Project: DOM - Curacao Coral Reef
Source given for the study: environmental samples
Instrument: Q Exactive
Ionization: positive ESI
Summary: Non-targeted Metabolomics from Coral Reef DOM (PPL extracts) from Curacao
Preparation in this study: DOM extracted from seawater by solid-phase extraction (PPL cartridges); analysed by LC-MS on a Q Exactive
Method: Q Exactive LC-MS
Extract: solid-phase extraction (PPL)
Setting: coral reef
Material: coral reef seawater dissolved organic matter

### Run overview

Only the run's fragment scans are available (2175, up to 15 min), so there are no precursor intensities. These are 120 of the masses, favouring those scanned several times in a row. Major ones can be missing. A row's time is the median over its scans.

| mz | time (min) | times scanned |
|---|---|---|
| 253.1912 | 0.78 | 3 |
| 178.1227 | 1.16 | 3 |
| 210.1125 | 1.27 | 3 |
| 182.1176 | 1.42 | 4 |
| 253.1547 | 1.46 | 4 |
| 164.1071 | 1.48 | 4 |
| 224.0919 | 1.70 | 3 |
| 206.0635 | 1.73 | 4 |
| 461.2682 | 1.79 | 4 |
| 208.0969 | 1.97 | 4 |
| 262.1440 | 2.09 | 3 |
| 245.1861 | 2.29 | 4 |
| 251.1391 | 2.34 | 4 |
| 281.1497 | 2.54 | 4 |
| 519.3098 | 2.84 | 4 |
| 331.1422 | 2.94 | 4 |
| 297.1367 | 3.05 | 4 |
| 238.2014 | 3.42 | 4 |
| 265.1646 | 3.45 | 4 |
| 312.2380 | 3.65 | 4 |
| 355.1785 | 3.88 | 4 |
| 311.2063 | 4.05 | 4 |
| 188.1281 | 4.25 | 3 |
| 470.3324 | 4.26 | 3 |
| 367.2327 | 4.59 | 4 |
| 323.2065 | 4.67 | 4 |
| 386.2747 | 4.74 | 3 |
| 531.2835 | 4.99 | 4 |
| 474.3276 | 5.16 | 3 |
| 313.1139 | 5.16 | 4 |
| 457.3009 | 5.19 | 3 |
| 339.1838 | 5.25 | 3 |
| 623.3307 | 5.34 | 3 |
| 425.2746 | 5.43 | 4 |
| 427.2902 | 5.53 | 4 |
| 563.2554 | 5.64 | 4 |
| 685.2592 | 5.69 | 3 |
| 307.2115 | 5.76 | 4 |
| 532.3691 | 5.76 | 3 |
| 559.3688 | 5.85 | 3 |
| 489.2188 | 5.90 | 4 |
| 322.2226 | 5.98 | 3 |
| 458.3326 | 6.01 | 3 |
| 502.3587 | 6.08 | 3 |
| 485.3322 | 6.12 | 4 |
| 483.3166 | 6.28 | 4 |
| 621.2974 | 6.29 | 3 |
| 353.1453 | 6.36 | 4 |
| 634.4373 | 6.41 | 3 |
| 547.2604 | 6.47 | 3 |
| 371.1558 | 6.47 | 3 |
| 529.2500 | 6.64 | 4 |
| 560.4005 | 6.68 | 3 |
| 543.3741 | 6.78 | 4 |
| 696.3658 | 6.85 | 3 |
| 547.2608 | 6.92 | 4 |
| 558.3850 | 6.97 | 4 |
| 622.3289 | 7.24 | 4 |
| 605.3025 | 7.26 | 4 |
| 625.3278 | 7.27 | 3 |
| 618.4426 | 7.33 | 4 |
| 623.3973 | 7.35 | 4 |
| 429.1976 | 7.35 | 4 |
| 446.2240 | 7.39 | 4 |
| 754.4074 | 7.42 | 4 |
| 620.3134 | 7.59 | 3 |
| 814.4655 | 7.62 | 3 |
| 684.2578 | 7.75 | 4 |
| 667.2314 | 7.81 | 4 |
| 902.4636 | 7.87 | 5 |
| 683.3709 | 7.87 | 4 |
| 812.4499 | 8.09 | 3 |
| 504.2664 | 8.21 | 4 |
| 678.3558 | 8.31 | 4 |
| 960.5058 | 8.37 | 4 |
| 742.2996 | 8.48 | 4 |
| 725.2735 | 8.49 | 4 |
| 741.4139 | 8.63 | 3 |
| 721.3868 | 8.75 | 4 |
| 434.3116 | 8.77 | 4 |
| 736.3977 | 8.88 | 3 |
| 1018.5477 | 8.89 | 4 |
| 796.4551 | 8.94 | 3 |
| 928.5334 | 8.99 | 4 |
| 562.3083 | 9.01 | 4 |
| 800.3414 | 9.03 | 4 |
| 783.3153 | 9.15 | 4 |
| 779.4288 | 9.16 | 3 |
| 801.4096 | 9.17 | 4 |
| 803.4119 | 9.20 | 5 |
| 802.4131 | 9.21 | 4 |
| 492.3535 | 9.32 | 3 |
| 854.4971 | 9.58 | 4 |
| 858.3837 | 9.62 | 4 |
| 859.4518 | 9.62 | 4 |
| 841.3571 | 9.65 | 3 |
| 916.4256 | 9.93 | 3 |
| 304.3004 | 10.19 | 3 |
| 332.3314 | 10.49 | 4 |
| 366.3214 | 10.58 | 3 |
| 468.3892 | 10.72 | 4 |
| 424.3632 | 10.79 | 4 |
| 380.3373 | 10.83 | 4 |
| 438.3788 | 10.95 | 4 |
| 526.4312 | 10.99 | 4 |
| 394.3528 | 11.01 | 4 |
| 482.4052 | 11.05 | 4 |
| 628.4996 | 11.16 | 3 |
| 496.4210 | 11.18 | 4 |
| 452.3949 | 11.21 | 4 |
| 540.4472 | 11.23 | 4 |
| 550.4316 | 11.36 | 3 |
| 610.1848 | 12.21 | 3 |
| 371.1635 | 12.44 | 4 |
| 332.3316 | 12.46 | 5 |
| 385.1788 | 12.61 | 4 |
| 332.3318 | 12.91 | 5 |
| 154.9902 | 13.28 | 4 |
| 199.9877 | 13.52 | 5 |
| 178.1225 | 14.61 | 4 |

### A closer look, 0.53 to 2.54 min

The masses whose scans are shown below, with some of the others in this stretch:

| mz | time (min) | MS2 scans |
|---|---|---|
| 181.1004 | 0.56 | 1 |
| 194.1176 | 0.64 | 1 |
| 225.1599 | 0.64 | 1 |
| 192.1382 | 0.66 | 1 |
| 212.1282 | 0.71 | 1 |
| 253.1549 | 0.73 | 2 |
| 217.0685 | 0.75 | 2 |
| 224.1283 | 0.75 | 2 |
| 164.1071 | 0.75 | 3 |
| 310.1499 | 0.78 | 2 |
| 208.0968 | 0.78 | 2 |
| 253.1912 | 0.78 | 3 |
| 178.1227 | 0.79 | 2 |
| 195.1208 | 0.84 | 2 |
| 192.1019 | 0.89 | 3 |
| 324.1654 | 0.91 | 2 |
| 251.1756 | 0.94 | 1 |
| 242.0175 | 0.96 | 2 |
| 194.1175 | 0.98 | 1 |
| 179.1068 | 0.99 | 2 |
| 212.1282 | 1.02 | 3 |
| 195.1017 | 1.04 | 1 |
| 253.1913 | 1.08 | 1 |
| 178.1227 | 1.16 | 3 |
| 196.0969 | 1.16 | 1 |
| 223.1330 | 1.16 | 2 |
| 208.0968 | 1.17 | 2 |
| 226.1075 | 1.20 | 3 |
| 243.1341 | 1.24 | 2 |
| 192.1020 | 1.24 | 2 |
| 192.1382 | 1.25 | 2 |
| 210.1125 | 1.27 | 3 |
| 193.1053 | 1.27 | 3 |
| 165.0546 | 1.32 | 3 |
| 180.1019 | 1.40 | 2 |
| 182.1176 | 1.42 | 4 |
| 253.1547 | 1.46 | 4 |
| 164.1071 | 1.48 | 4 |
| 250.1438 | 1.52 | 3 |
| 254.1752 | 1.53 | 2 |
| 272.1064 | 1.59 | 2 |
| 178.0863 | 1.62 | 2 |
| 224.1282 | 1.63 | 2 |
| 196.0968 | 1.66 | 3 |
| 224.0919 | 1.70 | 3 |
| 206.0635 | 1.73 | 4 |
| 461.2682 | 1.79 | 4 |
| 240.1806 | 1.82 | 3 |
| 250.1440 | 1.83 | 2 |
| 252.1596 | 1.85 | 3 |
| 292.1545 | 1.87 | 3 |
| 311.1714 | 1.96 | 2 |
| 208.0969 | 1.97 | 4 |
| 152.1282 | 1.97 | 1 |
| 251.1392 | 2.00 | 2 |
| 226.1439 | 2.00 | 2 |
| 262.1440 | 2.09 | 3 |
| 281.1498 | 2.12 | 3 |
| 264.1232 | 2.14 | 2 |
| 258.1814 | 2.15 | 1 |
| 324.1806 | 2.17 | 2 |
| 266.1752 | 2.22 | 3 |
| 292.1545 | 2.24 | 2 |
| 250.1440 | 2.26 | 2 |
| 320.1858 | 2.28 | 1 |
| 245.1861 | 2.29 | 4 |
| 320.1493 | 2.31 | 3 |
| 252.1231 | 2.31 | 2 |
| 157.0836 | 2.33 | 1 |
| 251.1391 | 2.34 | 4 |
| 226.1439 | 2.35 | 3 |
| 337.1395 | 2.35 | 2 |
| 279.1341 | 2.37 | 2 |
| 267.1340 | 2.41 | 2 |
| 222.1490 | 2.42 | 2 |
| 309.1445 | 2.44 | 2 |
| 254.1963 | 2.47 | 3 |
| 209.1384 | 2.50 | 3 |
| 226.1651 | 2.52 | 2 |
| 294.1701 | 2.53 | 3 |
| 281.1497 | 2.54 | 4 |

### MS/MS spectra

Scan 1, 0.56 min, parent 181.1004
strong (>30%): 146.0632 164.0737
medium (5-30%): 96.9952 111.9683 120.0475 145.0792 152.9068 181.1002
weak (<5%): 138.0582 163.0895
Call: Ion C6H17N2O2S+, likely [M+H]+ of C6H16N2O2S; structure open.
Assigned peaks: 181.1002 = C6H17N2O2S+ (precursor); 164.0737 = C6H14NO2S+ (NH3 lost); 163.0895 = C6H15N2OS+ (H2O lost); 146.0632 = C6H12NOS+ (H2O + NH3 lost); 145.0792 = C6H13N2S+ (2 H2O lost); 138.0582 = C4H12NO2S+ (C2H5N lost); 120.0475 = C4H10NOS+ (C2H7NO lost)

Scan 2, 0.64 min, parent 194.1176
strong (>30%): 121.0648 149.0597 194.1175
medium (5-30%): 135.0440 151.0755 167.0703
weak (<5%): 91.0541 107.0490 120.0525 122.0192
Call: Composition C11H16NO2+; not identified further.
Assigned peaks: 194.1175 = C11H16NO2+ (precursor); 151.0755 = C9H11O2+ (C2H5N lost); 149.0597 = C9H9O2+ (C2H7N lost); 135.0440 = C8H7O2+ (C3H9N lost); 121.0648 = C8H9O+ (C3H7NO lost); 107.0490 = C7H7O+ (C4H9NO lost)

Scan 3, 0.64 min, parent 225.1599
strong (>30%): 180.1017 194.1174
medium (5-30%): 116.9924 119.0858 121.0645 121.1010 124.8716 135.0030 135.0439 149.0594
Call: Tentative composition C12H21N2O2+.
Structure candidates for C12H20N2O2 [M+H]+, most likely first: 0.36 2,5-bis[(dimethylamino)methyl]benzene-1,4-diol, CN(C)Cc1cc(O)c(CN(C)C)cc1O; 0.64 not listed
Assigned peaks: 194.1174 = C11H16NO2+ (CH5N lost); 180.1017 = C10H14NO2+ (C2H7N lost); 121.1010 = C9H13+; 121.0645 = C8H9O+; 119.0858 = C9H11+

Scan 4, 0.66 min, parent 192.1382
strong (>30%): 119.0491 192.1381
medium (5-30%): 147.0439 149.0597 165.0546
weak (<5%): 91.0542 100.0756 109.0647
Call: Composition C12H18NO+; not identified further. Likely class: Benzene and substituted derivatives.
Assigned peaks: 192.1381 = C12H18NO+ (precursor); 119.0491 = C8H7O+ (C4H11N lost); 100.0756 = C5H10NO+ (C7H8 lost)

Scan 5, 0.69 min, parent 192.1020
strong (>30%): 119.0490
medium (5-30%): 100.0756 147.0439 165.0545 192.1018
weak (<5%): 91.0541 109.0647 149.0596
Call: Composition C11H14NO2+; not identified further.
Assigned peaks: 192.1018 = C11H14NO2+ (precursor); 147.0439 = C9H7O2+ (C2H7N lost); 119.0490 = C8H7O+ (C3H7NO lost); 100.0756 = C5H10NO+ (C6H4O lost)

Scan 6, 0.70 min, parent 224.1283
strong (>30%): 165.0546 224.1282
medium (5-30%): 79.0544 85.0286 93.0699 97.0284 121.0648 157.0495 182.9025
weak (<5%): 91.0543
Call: Composition C12H18NO3+; not identified further.
Assigned peaks: 224.1282 = C12H18NO3+ (precursor); 165.0546 = C9H9O3+ (C3H9N lost); 121.0648 = C8H9O+; 97.0284 = C5H5O2+; 93.0699 = C7H9+; 91.0543 = C7H7+; 85.0286 = C4H5O2+; 79.0544 = C6H7+

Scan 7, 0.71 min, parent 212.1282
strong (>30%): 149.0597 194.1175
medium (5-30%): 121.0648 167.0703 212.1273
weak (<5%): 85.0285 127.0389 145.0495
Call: Ion C11H18NO3+, likely [M+H]+ of C11H17NO3; structure open.
Structure candidates for C11H17NO3 [M+H]+, most likely first: 0.27 Dioxethedrin, CCNC(C)C(O)c1ccc(O)c(O)c1; 0.73 not listed
Assigned peaks: 212.1273 = C11H18NO3+ (precursor); 194.1175 = C11H16NO2+ (H2O lost); 167.0703 = C9H11O3+ (C2H7N lost); 149.0597 = C9H9O2+; 127.0389 = C6H7O3+ (C5H11N lost); 121.0648 = C8H9O+ (C3H9NO2 lost)

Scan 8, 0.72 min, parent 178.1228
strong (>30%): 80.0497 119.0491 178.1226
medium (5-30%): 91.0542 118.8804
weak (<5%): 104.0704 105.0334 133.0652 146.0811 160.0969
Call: Ion C11H16NO+, likely [M+H]+ of C11H15NO; structure open.
Assigned peaks: 178.1226 = C11H16NO+ (precursor); 119.0491 = C8H7O+ (C3H9N lost); 91.0542 = C7H7+ (C4H9NO lost); 80.0497 = C5H6N+ (C6H10O lost)

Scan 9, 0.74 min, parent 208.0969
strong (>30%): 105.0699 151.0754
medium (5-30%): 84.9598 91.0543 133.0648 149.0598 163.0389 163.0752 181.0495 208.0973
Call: Composition C11H14NO3+; not identified further.
Assigned peaks: 208.0973 = C11H14NO3+ (precursor); 163.0752 = C10H11O2+ (CH3NO lost); 163.0389 = C9H7O3+ (C2H7N lost); 151.0754 = C9H11O2+ (C2H3NO lost); 149.0598 = C9H9O2+ (C2H5NO lost); 133.0648 = C9H9O+ (C2H5NO2 lost); 105.0699 = C8H9+; 91.0543 = C7H7+

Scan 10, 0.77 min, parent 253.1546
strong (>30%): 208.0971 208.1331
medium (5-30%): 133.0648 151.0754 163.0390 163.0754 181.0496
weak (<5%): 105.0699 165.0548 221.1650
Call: Tentative composition C13H21N2O3+.
Assigned peaks: 208.1331 = C12H18NO2+ (CH3NO lost); 208.0971 = C11H14NO3+ (C2H7N lost); 163.0754 = C10H11O2+ (C3H10N2O lost); 151.0754 = C9H11O2+; 133.0648 = C9H9O+; 105.0699 = C8H9+

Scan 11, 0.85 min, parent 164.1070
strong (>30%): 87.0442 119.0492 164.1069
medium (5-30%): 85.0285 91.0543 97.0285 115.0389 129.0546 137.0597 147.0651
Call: Composition C10H14NO+; not identified further. May be an in-source fragment.
Assigned peaks: 164.1069 = C10H14NO+ (precursor); 119.0492 = C8H7O+ (C2H7N lost); 91.0543 = C7H7+ (C3H7NO lost)

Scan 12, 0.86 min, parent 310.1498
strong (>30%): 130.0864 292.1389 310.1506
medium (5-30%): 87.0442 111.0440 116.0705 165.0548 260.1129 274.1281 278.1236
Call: Composition C12H24NO8+; not identified further.
Assigned peaks: 310.1506 = C12H24NO8+ (precursor); 292.1389 = C12H22NO7+ (H2O lost); 278.1236 = C11H20NO7+ (CH4O lost); 274.1281 = C12H20NO6+ (2 H2O lost); 260.1129 = C11H18NO6+; 165.0548 = C9H9O3+; 130.0864 = C6H12NO2+; 116.0705 = C5H10NO2+; 111.0440 = C6H7O2+; 87.0442 = C4H7O2+

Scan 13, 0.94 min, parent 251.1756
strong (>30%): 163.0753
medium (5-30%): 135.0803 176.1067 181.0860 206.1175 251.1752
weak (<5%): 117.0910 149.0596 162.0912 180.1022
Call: Composition C14H23N2O2+; not identified further.
Assigned peaks: 251.1752 = C14H23N2O2+ (precursor); 206.1175 = C12H16NO2+ (C2H7N lost); 176.1067 = C11H14NO+ (C3H9NO lost); 163.0753 = C10H11O2+ (C4H12N2 lost); 135.0803 = C9H11O+; 117.0910 = C6H13O2+

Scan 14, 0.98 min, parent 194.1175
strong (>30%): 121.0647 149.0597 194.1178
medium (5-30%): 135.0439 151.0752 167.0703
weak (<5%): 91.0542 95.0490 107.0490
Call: Composition C11H16NO2+; not identified further.
Assigned peaks: 194.1178 = C11H16NO2+ (precursor); 151.0752 = C9H11O2+ (C2H5N lost); 149.0597 = C9H9O2+ (C2H7N lost); 135.0439 = C8H7O2+ (C3H9N lost); 121.0647 = C8H9O+ (C3H7NO lost); 107.0490 = C7H7O+ (C4H9NO lost)

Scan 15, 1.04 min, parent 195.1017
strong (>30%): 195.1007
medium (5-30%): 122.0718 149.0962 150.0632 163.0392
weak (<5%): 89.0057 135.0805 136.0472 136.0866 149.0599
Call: Ion C11H15O3+, likely [M+H]+ of C11H14O3; structure open.
Structure candidates for C11H14O3 [M+H]+, most likely first: 0.14 Anisyl propionate, CCC(=O)OCc1ccc(OC)cc1; 0.86 not listed
Assigned peaks: 195.1007 = C11H15O3+ (precursor); 149.0962 = C10H13O+ (CH2O2 lost); 149.0599 = C9H9O2+ (C2H6O lost); 135.0805 = C9H11O+ (C2H4O2 lost); 122.0718 = C8H10O+•

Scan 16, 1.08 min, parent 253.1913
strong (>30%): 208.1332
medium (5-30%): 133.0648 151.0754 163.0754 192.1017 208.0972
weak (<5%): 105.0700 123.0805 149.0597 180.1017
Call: Ion C14H25N2O2+, likely [M+H]+ of C14H24N2O2; structure open. Likely class: Benzene and substituted derivatives.
Assigned peaks: 208.1332 = C12H18NO2+ (C2H7N lost); 151.0754 = C9H11O2+; 133.0648 = C9H9O+; 105.0700 = C8H9+

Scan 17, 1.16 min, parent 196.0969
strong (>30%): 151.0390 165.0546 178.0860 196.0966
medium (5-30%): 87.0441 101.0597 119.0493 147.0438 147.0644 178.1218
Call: Composition C10H14NO3+; not identified further.
Structure candidates for C10H13NO3 [M+H]+, most likely first: 0.20 N-Methyltyrosine, CNC(Cc1ccc(O)cc1)C(=O)O; 0.80 not listed
Assigned peaks: 196.0966 = C10H14NO3+ (precursor); 178.0860 = C10H12NO2+ (H2O lost); 165.0546 = C9H9O3+ (CH5N lost); 151.0390 = C8H7O3+ (C2H7N lost); 147.0438 = C9H7O2+; 119.0493 = C8H7O+ (C2H7NO2 lost); 101.0597 = C5H9O2+ (C5H5NO lost); 87.0441 = C4H7O2+

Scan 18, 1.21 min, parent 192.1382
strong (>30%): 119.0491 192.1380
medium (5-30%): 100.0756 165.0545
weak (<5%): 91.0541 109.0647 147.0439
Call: Composition C12H18NO+; not identified further. Likely class: Benzene and substituted derivatives.
Assigned peaks: 192.1380 = C12H18NO+ (precursor); 119.0491 = C8H7O+ (C4H11N lost); 100.0756 = C5H10NO+ (C7H8 lost)

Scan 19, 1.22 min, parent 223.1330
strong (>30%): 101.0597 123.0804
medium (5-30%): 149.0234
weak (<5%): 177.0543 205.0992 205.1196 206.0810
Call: Ion C13H19O3+, likely [M+H]+ of C13H18O3; structure open.
Assigned peaks: 123.0804 = C8H11O+; 101.0597 = C5H9O2+

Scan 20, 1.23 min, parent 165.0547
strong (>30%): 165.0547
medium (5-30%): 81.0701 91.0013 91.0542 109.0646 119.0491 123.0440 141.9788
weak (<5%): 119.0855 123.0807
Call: Composition C9H9O3+; not identified further.
Assigned peaks: 165.0547 = C9H9O3+ (precursor); 123.0440 = C7H7O2+ (C2H2O lost); 119.0491 = C8H7O+ (CH2O2 lost); 109.0646 = C7H9O+ (C2O2 lost); 91.0542 = C7H7+ (C2H2O3 lost); 81.0701 = C6H9+ (C3O3 lost)

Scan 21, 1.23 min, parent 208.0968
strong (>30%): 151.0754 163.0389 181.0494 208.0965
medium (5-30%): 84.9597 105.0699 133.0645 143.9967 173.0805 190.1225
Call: Composition C11H14NO3+; not identified further.
Assigned peaks: 208.0965 = C11H14NO3+ (precursor); 163.0389 = C9H7O3+ (C2H7N lost); 151.0754 = C9H11O2+ (C2H3NO lost); 133.0645 = C9H9O+ (C2H5NO2 lost); 105.0699 = C8H9+

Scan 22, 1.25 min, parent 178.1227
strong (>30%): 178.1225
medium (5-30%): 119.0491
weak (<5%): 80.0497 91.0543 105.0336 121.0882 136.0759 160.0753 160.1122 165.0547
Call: Ion C11H16NO+, likely [M+H]+ of C11H15NO; structure open.
Assigned peaks: 178.1225 = C11H16NO+ (precursor); 160.1122 = C11H14N+ (H2O lost); 136.0759 = C8H10NO+ (C3H6 lost); 121.0882 = C8H11N+•; 119.0491 = C8H7O+ (C3H9N lost); 105.0336 = C7H5O+ (C4H11N lost); 91.0543 = C7H7+ (C4H9NO lost); 80.0497 = C5H6N+ (C6H10O lost)

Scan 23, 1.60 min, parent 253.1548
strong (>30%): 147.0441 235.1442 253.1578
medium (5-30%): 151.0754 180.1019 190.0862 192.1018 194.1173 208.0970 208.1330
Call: Composition C13H21N2O3+; not identified further.
Assigned peaks: 235.1442 = C13H19N2O2+ (H2O lost); 208.1330 = C12H18NO2+ (CH3NO lost); 208.0970 = C11H14NO3+ (C2H7N lost); 194.1173 = C11H16NO2+ (C2H5NO lost); 192.1018 = C11H14NO2+ (C2H7NO lost); 190.0862 = C11H12NO2+; 180.1019 = C10H14NO2+ (C3H7NO lost); 151.0754 = C9H11O2+

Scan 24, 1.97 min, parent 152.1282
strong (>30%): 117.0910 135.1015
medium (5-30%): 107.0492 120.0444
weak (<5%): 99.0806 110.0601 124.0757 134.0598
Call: Ion C6H18NO3+, likely [M+NH4]+ of C6H14O3; structure open.
Structure candidates for C6H14O3 [M+NH4]+, most likely first: 0.25 Trimethylolpropane, CCC(CO)(CO)CO; 0.13 1,1'-oxydi-2-propanol, CC(O)COCC(C)O; 0.03 3-(3-hydroxypropoxy)propan-1-ol, OCCCOCCCO; 0.59 not listed
Assigned peaks: 135.1015 = C6H15O3+ (NH3 lost); 117.0910 = C6H13O2+ (H2O + NH3 lost)

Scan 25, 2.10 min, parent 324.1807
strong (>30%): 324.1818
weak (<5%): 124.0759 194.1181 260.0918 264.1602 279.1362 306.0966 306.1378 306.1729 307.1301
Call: Tentative composition C17H26NO5+. This scan alone may not settle the call.

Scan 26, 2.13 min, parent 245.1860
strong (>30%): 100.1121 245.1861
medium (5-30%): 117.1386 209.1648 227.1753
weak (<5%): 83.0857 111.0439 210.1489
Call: Ion C12H25N2O3+, likely [M+H]+ of C12H24N2O3; structure open.
Structure candidates for C12H24N2O3 [M+H]+, most likely first: 0.22 6-(6-aminohexylamino)-6-oxohexanoic acid, NCCCCCCNC(=O)CCCCC(=O)O (in silico); 0.78 not listed
Assigned peaks: 245.1861 = C12H25N2O3+ (precursor); 227.1753 = C12H23N2O2+ (H2O lost); 209.1648 = C12H21N2O+ (2 H2O lost); 117.1386 = C6H17N2+; 100.1121 = C6H14N+; 83.0857 = C6H11+

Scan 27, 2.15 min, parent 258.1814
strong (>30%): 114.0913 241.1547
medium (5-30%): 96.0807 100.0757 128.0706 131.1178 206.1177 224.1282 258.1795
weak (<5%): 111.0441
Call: Ion C12H24N3O3+, likely [M+H]+ of C12H23N3O3; structure open. Likely class: Fatty Acyls.
Structure candidates for C12H23N3O3 [M+H]+, most likely first: 0.18 NC(=O)CCCCCNC(=O)CCCCC(N)=O (in silico); 0.82 not listed
Assigned peaks: 258.1795 = C12H24N3O3+ (precursor); 241.1547 = C12H21N2O3+ (NH3 lost); 131.1178 = C6H15N2O+; 128.0706 = C6H10NO2+; 114.0913 = C6H12NO+; 111.0441 = C6H7O2+; 100.0757 = C5H10NO+; 96.0807 = C6H10N+

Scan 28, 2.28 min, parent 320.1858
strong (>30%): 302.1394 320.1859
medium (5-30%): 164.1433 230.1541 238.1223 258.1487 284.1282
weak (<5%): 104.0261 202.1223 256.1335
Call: Composition C18H26NO4+; not identified further. This scan alone may not settle the call.
Assigned peaks: 320.1859 = C18H26NO4+ (precursor); 258.1487 = C16H20NO2+ (C2H6O2 lost); 256.1335 = C16H18NO2+; 238.1223 = C16H16NO+; 230.1541 = C15H20NO+ (C3H6O3 lost); 202.1223 = C13H16NO+; 164.1433 = C11H18N+; 104.0261 = C7H4O+•

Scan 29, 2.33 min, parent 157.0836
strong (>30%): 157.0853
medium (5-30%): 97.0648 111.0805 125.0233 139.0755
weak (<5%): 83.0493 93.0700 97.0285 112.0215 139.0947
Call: Ranked ion formulas (unconfirmed): C6H14NaO3+ 0.08. By mass alone: 97.0285 C5H5O2+, 83.0493 C5H7O+.

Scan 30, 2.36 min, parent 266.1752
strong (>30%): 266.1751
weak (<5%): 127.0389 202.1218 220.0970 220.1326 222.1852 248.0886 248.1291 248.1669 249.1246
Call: Tentative composition C15H24NO3+.

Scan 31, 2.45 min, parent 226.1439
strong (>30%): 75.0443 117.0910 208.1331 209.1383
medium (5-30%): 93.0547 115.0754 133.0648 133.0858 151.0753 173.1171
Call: Ion C12H20NO3+, likely [M+H]+ of C12H19NO3; structure open.
Assigned peaks: 208.1331 = C12H18NO2+ (H2O lost); 173.1171 = C9H17O3+ (C3H3N lost); 151.0753 = C9H11O2+ (C3H9NO lost); 133.0648 = C9H9O+; 117.0910 = C6H13O2+; 115.0754 = C6H11O2+; 93.0547 = C3H9O3+; 75.0443 = C3H7O2+

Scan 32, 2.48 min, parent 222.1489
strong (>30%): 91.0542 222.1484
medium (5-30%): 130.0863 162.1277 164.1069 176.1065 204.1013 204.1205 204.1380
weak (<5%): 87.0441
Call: Composition C13H20NO2+; not identified further.
Assigned peaks: 222.1484 = C13H20NO2+ (precursor); 204.1380 = C13H18NO+ (H2O lost); 176.1065 = C11H14NO+ (C2H6O lost); 164.1069 = C10H14NO+ (C3H6O lost); 162.1277 = C11H16N+ (C2H4O2 lost); 130.0863 = C6H12NO2+ (C7H8 lost); 91.0542 = C7H7+; 87.0441 = C4H7O2+

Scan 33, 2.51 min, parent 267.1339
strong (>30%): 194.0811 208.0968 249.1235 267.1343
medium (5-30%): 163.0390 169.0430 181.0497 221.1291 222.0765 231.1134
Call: Ion C13H19N2O4+, likely [M+H]+ of C13H18N2O4; structure open.
Assigned peaks: 267.1343 = C13H19N2O4+ (precursor); 249.1235 = C13H17N2O3+ (H2O lost); 231.1134 = C13H15N2O2+ (2 H2O lost); 222.0765 = C11H12NO4+ (C2H7N lost); 221.1291 = C12H17N2O2+ (CH2O2 lost); 208.0968 = C11H14NO3+ (C2H5NO lost); 194.0811 = C10H12NO3+ (C3H7NO lost); 181.0497 = C9H9O4+ (C4H10N2 lost); 163.0390 = C9H7O3+

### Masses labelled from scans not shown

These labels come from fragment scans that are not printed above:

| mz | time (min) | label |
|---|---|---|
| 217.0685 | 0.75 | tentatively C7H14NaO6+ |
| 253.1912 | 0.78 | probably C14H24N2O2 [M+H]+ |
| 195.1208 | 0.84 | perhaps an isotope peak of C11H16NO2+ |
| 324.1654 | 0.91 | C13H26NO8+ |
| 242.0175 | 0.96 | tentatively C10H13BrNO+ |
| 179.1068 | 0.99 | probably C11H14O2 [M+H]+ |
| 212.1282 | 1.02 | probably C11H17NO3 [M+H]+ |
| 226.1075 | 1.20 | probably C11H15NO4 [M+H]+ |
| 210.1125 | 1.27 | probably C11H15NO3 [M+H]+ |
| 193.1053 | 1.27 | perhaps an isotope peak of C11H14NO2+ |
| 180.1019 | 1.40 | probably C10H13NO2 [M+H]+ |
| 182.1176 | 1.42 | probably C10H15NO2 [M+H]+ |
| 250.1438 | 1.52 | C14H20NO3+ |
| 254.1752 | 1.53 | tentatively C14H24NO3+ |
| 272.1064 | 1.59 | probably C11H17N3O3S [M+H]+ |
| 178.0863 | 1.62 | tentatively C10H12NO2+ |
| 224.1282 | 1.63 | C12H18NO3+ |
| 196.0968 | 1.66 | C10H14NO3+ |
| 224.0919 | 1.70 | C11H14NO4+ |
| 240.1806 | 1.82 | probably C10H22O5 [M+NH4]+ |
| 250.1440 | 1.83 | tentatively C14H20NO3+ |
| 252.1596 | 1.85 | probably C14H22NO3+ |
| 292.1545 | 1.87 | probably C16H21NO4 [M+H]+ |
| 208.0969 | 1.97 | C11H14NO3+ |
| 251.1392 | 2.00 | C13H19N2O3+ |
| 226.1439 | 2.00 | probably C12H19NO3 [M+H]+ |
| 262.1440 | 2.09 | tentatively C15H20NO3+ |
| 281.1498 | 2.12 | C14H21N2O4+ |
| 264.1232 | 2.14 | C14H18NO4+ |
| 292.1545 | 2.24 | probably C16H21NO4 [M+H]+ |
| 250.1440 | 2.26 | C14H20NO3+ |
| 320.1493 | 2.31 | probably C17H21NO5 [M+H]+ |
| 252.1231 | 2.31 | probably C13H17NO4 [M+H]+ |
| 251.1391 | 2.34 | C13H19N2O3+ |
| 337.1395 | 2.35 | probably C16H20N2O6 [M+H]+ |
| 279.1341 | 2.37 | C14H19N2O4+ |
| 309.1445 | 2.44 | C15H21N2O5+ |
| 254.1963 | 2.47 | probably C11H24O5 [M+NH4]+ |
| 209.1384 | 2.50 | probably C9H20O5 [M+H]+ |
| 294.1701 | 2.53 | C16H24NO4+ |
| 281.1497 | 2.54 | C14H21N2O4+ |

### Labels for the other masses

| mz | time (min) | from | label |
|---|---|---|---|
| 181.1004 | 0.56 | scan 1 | probably C6H16N2O2S [M+H]+ |
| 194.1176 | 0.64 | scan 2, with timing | probably [M+H-H2O]+ of the molecule that gives 212.1282 (C11H17NO3) |
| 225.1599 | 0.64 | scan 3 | tentatively C12H21N2O2+ |
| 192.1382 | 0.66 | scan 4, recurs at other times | C12H18NO+ (perhaps background, or a peak's tail) |
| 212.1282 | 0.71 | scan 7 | probably C11H17NO3 [M+H]+ |
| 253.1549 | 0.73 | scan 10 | tentatively C13H21N2O3+ |
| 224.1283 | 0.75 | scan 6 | C12H18NO3+ |
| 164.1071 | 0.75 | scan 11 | probably C10H14NO+ |
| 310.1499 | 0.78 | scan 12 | C12H24NO8+ |
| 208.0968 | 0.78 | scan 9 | C11H14NO3+ |
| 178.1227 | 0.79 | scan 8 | probably C11H15NO [M+H]+ |
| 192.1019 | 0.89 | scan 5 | C11H14NO2+ |
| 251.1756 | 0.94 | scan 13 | C14H23N2O2+ |
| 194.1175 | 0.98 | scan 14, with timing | probably [M+H-H2O]+ of the molecule that gives 212.1282 (C11H17NO3) |
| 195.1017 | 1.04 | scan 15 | probably C11H14O3 [M+H]+ |
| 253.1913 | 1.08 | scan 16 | probably C14H24N2O2 [M+H]+ |
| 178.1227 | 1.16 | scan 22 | probably C11H15NO [M+H]+ |
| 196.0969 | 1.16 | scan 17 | C10H14NO3+ |
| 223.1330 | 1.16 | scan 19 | probably C13H18O3 [M+H]+ |
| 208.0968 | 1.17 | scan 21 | C11H14NO3+ |
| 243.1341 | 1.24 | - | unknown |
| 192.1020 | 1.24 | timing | probably [M+H-H2O]+ of the molecule that gives 210.1125 (C11H15NO3) |
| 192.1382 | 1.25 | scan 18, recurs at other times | C12H18NO+ (perhaps background, or a peak's tail) |
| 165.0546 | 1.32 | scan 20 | C9H9O3+ |
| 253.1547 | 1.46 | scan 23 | C13H21N2O3+ |
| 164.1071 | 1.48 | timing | probably [M+H-H2O]+ of the molecule that gives 182.1176 (C10H15NO2) |
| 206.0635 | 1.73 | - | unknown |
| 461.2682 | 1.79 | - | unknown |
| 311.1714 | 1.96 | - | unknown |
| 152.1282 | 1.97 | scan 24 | probably C6H14O3 [M+NH4]+ |
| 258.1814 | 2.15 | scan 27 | probably C12H23N3O3 [M+H]+ |
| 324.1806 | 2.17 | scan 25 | tentatively C17H26NO5+ |
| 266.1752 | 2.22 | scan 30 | tentatively C15H24NO3+ |
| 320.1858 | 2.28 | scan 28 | probably C18H26NO4+ |
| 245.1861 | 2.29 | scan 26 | probably C12H24N2O3 [M+H]+ |
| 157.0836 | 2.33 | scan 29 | unknown |
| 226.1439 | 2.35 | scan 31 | probably C12H19NO3 [M+H]+ |
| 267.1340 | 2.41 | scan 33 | probably C13H18N2O4 [M+H]+ |
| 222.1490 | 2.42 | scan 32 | C13H20NO2+ |
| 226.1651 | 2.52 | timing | probably [M+NH4]+ of the molecule that gives 209.1384 (C9H20O5) |

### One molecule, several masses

- At 0.71 min, 2 masses probably come from one molecule, C11H17NO3: 212.1282 [M+H]+ and 194.1176 [M+H-H2O]+.
- At 1.02 min, 2 masses probably come from one molecule, C11H17NO3: 212.1282 [M+H]+ and 194.1175 [M+H-H2O]+.
- At 1.27 min, 2 masses probably come from one molecule, C11H15NO3: 210.1125 [M+H]+ and 192.1020 [M+H-H2O]+.
- At 1.42 min, 2 masses probably come from one molecule, C10H15NO2: 182.1176 [M+H]+ and 164.1071 [M+H-H2O]+.
- At 2.50 min, 2 masses probably come from one molecule, C9H20O5: 209.1384 [M+H]+ and 226.1651 [M+NH4]+.